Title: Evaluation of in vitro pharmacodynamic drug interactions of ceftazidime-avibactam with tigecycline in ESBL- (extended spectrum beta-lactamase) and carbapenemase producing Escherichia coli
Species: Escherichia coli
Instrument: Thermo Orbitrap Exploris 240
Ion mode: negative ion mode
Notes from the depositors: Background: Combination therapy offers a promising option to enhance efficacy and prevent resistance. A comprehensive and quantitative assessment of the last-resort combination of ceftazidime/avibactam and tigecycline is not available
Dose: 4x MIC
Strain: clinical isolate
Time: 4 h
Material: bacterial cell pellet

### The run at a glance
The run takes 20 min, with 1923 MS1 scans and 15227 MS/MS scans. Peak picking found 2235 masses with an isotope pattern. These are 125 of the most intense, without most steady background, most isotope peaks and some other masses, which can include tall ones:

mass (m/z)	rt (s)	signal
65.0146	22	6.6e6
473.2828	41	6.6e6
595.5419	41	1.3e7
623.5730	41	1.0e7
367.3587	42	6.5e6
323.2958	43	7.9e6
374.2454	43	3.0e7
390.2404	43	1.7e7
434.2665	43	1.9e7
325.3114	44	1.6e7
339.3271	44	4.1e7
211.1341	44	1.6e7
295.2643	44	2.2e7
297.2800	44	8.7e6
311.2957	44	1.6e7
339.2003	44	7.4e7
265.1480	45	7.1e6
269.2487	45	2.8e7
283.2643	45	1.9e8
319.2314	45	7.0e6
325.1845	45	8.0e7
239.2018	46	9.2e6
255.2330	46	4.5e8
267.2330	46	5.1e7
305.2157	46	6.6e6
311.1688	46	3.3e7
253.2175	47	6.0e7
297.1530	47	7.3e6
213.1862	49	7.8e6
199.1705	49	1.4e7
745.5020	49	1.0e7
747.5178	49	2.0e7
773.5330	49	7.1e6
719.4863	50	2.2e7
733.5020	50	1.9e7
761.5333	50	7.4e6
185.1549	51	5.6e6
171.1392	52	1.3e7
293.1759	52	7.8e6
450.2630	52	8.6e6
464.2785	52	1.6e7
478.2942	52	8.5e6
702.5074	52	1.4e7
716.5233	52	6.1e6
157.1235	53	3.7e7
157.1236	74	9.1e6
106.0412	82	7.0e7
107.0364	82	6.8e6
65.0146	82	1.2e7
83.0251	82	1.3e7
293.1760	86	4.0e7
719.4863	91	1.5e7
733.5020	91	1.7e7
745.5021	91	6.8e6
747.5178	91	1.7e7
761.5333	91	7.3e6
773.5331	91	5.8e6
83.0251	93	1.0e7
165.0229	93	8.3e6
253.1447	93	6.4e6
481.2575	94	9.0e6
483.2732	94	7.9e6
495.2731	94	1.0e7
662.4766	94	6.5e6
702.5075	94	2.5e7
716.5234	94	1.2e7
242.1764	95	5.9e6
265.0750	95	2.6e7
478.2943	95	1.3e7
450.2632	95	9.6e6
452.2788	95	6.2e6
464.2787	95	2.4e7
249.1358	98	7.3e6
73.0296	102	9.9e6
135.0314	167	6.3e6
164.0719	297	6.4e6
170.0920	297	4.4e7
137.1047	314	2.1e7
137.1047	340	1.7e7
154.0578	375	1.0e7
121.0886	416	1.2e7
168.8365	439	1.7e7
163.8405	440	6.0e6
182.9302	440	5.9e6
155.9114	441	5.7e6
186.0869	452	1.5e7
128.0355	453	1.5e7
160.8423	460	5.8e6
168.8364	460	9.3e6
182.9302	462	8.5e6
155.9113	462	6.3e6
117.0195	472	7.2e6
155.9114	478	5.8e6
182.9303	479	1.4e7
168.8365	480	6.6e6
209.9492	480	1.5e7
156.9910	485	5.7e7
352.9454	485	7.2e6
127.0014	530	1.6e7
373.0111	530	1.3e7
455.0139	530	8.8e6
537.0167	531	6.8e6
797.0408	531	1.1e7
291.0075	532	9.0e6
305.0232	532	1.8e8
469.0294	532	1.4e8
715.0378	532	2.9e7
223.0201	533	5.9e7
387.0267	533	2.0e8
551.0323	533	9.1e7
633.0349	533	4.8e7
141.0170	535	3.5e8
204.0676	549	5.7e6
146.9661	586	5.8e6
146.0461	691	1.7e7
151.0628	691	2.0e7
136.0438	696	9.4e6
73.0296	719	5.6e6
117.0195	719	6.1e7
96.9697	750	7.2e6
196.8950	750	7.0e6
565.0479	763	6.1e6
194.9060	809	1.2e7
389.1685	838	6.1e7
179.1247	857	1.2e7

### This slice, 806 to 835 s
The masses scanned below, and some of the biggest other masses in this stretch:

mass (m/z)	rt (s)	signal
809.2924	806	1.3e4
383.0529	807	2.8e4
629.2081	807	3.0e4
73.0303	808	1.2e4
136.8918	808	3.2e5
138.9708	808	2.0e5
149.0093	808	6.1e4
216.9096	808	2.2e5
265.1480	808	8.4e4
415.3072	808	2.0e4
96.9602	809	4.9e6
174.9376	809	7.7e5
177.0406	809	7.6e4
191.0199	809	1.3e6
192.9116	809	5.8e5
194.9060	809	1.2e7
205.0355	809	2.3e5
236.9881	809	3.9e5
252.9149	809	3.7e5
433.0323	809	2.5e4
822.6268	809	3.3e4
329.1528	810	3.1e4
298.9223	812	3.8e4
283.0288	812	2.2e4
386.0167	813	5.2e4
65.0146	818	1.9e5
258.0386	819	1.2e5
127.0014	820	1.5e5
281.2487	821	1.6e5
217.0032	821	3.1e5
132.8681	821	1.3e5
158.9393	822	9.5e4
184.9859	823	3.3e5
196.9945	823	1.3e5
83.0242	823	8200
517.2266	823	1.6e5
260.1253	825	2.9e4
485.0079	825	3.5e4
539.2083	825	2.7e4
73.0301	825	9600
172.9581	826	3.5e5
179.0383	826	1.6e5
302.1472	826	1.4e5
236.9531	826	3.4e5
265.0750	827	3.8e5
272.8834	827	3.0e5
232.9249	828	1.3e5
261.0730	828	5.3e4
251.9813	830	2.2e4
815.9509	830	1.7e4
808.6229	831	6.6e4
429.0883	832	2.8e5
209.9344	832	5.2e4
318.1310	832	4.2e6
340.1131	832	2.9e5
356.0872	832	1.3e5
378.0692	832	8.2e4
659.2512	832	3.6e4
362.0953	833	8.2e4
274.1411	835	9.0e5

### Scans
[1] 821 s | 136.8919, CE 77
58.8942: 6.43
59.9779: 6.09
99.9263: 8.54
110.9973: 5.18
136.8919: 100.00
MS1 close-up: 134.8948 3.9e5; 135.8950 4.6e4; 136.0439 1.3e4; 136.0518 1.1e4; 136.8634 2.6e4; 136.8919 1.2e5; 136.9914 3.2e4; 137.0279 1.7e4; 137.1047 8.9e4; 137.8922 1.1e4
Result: Reads as inorganic or metal-containing ion. The spectrum may be mixed.

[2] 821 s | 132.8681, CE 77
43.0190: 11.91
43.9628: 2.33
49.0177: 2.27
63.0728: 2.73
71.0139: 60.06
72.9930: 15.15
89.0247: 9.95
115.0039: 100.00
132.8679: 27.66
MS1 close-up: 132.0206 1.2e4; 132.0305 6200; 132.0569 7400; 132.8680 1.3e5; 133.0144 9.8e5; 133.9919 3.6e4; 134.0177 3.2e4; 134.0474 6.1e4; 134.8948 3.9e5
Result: No confident match or formula. The spectrum may be mixed.

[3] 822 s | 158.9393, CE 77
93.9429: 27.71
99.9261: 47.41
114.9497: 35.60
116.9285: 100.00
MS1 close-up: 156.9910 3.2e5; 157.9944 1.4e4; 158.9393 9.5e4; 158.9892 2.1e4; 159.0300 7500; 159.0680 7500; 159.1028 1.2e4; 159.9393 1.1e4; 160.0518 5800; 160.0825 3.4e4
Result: Reads as metal adduct ion.

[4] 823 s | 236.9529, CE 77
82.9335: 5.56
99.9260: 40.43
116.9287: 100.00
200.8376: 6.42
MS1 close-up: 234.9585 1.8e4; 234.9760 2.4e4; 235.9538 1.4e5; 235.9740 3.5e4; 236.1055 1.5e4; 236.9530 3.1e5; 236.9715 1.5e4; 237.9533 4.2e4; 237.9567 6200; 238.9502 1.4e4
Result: Reads as inorganic or metal-containing ion. A better scan would help confirm this.

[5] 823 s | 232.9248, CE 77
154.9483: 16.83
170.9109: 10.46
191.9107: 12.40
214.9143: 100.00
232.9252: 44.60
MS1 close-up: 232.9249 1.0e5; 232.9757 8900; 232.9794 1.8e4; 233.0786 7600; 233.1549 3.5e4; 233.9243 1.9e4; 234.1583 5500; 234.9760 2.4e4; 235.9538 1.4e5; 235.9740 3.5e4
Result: Reads as inorganic or metal-containing ion.

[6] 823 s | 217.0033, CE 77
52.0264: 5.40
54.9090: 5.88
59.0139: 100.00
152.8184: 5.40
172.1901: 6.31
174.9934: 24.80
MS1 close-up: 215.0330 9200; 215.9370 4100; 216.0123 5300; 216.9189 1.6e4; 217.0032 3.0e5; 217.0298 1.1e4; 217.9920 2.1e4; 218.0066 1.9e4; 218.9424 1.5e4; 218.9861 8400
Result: Ranked ion formulas (unconfirmed): C4H11O6P2- 0.21; C5H5N4O4S- 0.10. Losses from the precursor: C2H2O to 174.9934.

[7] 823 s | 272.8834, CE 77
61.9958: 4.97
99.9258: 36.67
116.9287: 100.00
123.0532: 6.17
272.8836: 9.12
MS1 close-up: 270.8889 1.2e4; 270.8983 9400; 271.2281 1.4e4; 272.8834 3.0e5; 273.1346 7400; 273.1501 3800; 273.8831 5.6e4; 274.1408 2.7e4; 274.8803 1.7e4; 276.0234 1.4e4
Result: Reads as inorganic or metal-containing ion.

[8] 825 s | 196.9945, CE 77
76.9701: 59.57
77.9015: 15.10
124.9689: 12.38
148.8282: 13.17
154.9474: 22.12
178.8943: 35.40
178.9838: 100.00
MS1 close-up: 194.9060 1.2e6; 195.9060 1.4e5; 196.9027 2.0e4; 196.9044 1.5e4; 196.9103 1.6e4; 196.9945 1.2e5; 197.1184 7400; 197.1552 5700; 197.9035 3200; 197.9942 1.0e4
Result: Reads as inorganic or metal-containing ion.

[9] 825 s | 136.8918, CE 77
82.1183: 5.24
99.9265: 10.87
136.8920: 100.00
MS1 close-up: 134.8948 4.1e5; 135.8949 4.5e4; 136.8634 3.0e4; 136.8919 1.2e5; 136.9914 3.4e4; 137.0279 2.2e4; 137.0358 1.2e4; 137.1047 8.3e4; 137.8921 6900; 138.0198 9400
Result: Reads as inorganic or metal-containing ion. A better scan would help confirm this. The spectrum may be mixed.

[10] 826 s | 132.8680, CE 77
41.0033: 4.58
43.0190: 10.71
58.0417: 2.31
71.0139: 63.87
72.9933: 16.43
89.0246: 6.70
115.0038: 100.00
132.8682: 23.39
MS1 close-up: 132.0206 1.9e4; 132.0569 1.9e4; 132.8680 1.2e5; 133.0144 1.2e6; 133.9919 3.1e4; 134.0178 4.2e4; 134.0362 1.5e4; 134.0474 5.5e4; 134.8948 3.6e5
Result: No confident match or formula. The spectrum may be mixed.

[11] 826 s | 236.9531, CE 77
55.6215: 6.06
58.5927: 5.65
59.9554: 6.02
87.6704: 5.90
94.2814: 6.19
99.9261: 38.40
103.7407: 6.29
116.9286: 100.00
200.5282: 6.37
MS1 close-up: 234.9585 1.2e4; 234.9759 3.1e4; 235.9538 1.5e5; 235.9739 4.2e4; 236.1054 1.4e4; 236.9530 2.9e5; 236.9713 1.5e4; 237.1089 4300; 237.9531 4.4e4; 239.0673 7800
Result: Reads as inorganic or metal-containing ion. A better scan would help confirm this.

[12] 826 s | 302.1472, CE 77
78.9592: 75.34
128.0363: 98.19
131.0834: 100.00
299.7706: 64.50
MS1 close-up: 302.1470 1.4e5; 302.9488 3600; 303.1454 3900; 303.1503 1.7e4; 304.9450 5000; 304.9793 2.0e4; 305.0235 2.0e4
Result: C11H20N5O5-; most likely C11H21N5O5 as [M-H]-. No structure assigned.
Chance of each structure for C11H21N5O5 [M-H]-: gamma-Glutamylarginine, N=C(N)NCCCC(NC(=O)CCC(N)C(=O)O)C(=O)O, p=0.47; other, p=0.53
Peak formulas, by exact mass: 131.0834: C5H11N2O2-; 128.0363: C5H6NO3-

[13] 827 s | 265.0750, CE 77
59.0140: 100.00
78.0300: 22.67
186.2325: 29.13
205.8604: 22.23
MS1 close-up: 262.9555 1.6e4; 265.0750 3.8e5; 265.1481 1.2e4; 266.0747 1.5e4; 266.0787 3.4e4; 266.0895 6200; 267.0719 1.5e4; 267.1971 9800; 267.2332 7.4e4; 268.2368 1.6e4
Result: Ion formula probably C10H17O6S-.
Peak formulas, by exact mass: 59.0140: C2H3O2-

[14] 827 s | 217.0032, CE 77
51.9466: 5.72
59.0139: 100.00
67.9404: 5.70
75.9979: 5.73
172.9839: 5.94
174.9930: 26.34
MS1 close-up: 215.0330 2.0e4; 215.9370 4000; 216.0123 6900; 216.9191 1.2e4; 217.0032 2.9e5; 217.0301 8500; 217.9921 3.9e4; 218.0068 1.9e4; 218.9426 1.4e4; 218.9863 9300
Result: Ranked ion formulas (unconfirmed): C5H5N4O4S- 0.22; C4H11O6P2- 0.12. Losses from the precursor: C2H2O to 174.9930.

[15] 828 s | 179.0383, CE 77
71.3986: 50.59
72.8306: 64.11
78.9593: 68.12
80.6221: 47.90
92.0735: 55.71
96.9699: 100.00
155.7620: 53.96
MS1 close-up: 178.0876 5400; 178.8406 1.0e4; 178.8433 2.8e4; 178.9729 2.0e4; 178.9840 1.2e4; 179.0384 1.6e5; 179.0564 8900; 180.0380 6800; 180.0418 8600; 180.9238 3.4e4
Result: Ion formula probably C6H11O4S-. A better scan would help confirm this. Some main peaks are unassigned, so the spectrum may be mixed.

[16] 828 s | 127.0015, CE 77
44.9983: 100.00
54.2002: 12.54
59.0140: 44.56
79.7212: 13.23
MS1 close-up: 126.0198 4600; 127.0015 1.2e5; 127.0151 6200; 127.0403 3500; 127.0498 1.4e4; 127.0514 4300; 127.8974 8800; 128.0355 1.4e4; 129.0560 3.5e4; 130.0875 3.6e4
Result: Probably not a sample metabolite as such: salt cluster ion, C3H4O4Na-.

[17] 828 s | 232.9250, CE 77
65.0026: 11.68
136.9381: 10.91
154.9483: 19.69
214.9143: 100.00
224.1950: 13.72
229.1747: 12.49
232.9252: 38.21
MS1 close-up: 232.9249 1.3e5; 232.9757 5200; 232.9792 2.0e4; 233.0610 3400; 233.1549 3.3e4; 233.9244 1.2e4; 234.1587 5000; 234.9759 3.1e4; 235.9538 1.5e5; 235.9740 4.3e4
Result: Reads as inorganic or metal-containing ion.

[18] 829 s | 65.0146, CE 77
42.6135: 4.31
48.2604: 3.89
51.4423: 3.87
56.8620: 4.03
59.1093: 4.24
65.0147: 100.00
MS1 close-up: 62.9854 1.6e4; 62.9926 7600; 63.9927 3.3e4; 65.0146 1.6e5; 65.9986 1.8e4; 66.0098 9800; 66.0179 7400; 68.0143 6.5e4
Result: Ion formula C3HN2-; adduct and structure open. A better scan would help confirm this.

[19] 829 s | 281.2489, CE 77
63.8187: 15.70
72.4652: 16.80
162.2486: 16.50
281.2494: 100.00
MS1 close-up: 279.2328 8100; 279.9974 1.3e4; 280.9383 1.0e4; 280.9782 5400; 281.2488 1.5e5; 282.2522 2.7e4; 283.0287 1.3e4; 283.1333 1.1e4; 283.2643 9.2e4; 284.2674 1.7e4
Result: Ion formula C18H33O2-; adduct and structure open. A better scan would help confirm this.

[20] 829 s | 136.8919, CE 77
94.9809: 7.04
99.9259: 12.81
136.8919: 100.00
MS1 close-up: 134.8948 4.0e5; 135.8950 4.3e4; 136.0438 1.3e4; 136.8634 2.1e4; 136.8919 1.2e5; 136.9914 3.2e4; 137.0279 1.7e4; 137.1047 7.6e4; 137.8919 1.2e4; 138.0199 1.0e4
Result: Reads as inorganic or metal-containing ion. A better scan would help confirm this. The spectrum may be mixed.

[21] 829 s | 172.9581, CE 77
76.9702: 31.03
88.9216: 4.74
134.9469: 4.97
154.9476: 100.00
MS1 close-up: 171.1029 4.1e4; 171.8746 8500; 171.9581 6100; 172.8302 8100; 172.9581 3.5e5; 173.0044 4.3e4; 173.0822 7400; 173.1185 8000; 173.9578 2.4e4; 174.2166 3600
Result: Reads as inorganic or metal-containing ion.

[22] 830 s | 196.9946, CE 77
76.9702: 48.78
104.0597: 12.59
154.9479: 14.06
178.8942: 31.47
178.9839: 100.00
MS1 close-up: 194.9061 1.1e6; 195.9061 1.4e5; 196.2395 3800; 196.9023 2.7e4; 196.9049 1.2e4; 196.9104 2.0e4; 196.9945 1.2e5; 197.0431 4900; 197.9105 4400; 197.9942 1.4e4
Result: Reads as inorganic or metal-containing ion.

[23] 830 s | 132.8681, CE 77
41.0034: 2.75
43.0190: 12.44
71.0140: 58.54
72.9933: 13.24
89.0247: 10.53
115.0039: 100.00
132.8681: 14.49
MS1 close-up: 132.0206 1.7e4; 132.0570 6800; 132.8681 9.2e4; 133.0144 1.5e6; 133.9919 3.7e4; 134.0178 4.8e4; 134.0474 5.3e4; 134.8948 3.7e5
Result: Not annotated. The spectrum may be mixed.

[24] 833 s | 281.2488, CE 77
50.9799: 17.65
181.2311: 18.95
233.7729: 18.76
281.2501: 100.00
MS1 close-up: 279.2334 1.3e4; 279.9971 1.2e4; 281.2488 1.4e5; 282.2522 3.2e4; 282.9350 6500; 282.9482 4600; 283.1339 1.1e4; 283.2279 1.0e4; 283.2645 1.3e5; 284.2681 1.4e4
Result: Ion formula C18H33O2-; adduct and structure open.

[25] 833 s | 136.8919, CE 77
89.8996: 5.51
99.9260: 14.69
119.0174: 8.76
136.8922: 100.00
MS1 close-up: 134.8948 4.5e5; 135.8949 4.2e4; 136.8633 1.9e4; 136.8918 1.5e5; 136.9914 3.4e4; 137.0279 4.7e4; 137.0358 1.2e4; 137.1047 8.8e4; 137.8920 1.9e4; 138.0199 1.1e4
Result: Reads as inorganic or metal-containing ion. A better scan would help confirm this. The spectrum may be mixed.

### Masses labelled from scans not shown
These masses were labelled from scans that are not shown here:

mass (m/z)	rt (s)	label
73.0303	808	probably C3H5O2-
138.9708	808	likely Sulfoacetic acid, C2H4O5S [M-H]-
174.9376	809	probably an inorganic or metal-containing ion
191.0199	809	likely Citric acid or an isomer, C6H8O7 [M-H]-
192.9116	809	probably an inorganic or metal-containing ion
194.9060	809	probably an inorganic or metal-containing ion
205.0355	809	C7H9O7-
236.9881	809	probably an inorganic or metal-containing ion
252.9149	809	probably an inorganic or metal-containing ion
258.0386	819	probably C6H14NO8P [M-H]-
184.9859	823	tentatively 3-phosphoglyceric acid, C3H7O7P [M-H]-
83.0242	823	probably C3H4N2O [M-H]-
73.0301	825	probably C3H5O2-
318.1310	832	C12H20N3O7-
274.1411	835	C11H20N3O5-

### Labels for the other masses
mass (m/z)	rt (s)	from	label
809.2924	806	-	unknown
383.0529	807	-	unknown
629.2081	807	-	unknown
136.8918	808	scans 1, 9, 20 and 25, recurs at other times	probably an inorganic or metal-containing ion (perhaps background, or a peak's tail)
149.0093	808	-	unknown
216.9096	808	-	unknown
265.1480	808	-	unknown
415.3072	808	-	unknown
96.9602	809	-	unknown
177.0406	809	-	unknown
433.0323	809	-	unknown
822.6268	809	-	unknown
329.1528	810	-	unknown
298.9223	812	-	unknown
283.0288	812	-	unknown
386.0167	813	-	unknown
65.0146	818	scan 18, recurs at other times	probably C3HN2- (perhaps background, or a peak's tail)
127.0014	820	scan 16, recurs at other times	probably a salt cluster ion (perhaps background, or a peak's tail)
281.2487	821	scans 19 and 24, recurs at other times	probably C18H33O2- (perhaps background, or a peak's tail)
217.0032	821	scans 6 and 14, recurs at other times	unknown (perhaps background, or a peak's tail)
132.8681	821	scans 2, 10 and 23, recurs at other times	unknown (perhaps background, or a peak's tail)
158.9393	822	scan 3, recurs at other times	probably a metal adduct ion (perhaps background, or a peak's tail)
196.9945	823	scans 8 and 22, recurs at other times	probably an inorganic or metal-containing ion (perhaps background, or a peak's tail)
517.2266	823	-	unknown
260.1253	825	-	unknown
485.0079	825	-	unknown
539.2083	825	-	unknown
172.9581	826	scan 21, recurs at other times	probably an inorganic or metal-containing ion (perhaps background, or a peak's tail)
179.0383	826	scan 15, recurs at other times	tentatively C6H11O4S- (the spectrum may be mixed) (perhaps background, or a peak's tail)
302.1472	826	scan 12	probably C11H21N5O5 [M-H]-
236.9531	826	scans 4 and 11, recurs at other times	probably an inorganic or metal-containing ion (perhaps background, or a peak's tail)
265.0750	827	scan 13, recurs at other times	tentatively C10H17O6S- (perhaps background, or a peak's tail)
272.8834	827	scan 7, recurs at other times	probably an inorganic or metal-containing ion (perhaps background, or a peak's tail)
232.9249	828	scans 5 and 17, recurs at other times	probably an inorganic or metal-containing ion (perhaps background, or a peak's tail)
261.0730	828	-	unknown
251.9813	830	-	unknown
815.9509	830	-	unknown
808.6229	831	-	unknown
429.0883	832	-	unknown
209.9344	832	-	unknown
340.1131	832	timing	probably [M+Na-2H]- of the molecule that gives 318.1310 (C12H21N3O7)
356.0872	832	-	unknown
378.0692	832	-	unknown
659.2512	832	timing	probably [2M+Na-2H]- of the molecule that gives 318.1310 (C12H21N3O7)
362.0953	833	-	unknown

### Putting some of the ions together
- At 832 s, 3 masses probably come from one molecule, C12H21N3O7: 318.1310 [M-H]-, 340.1131 [M+Na-2H]- and 659.2512 [2M+Na-2H]-.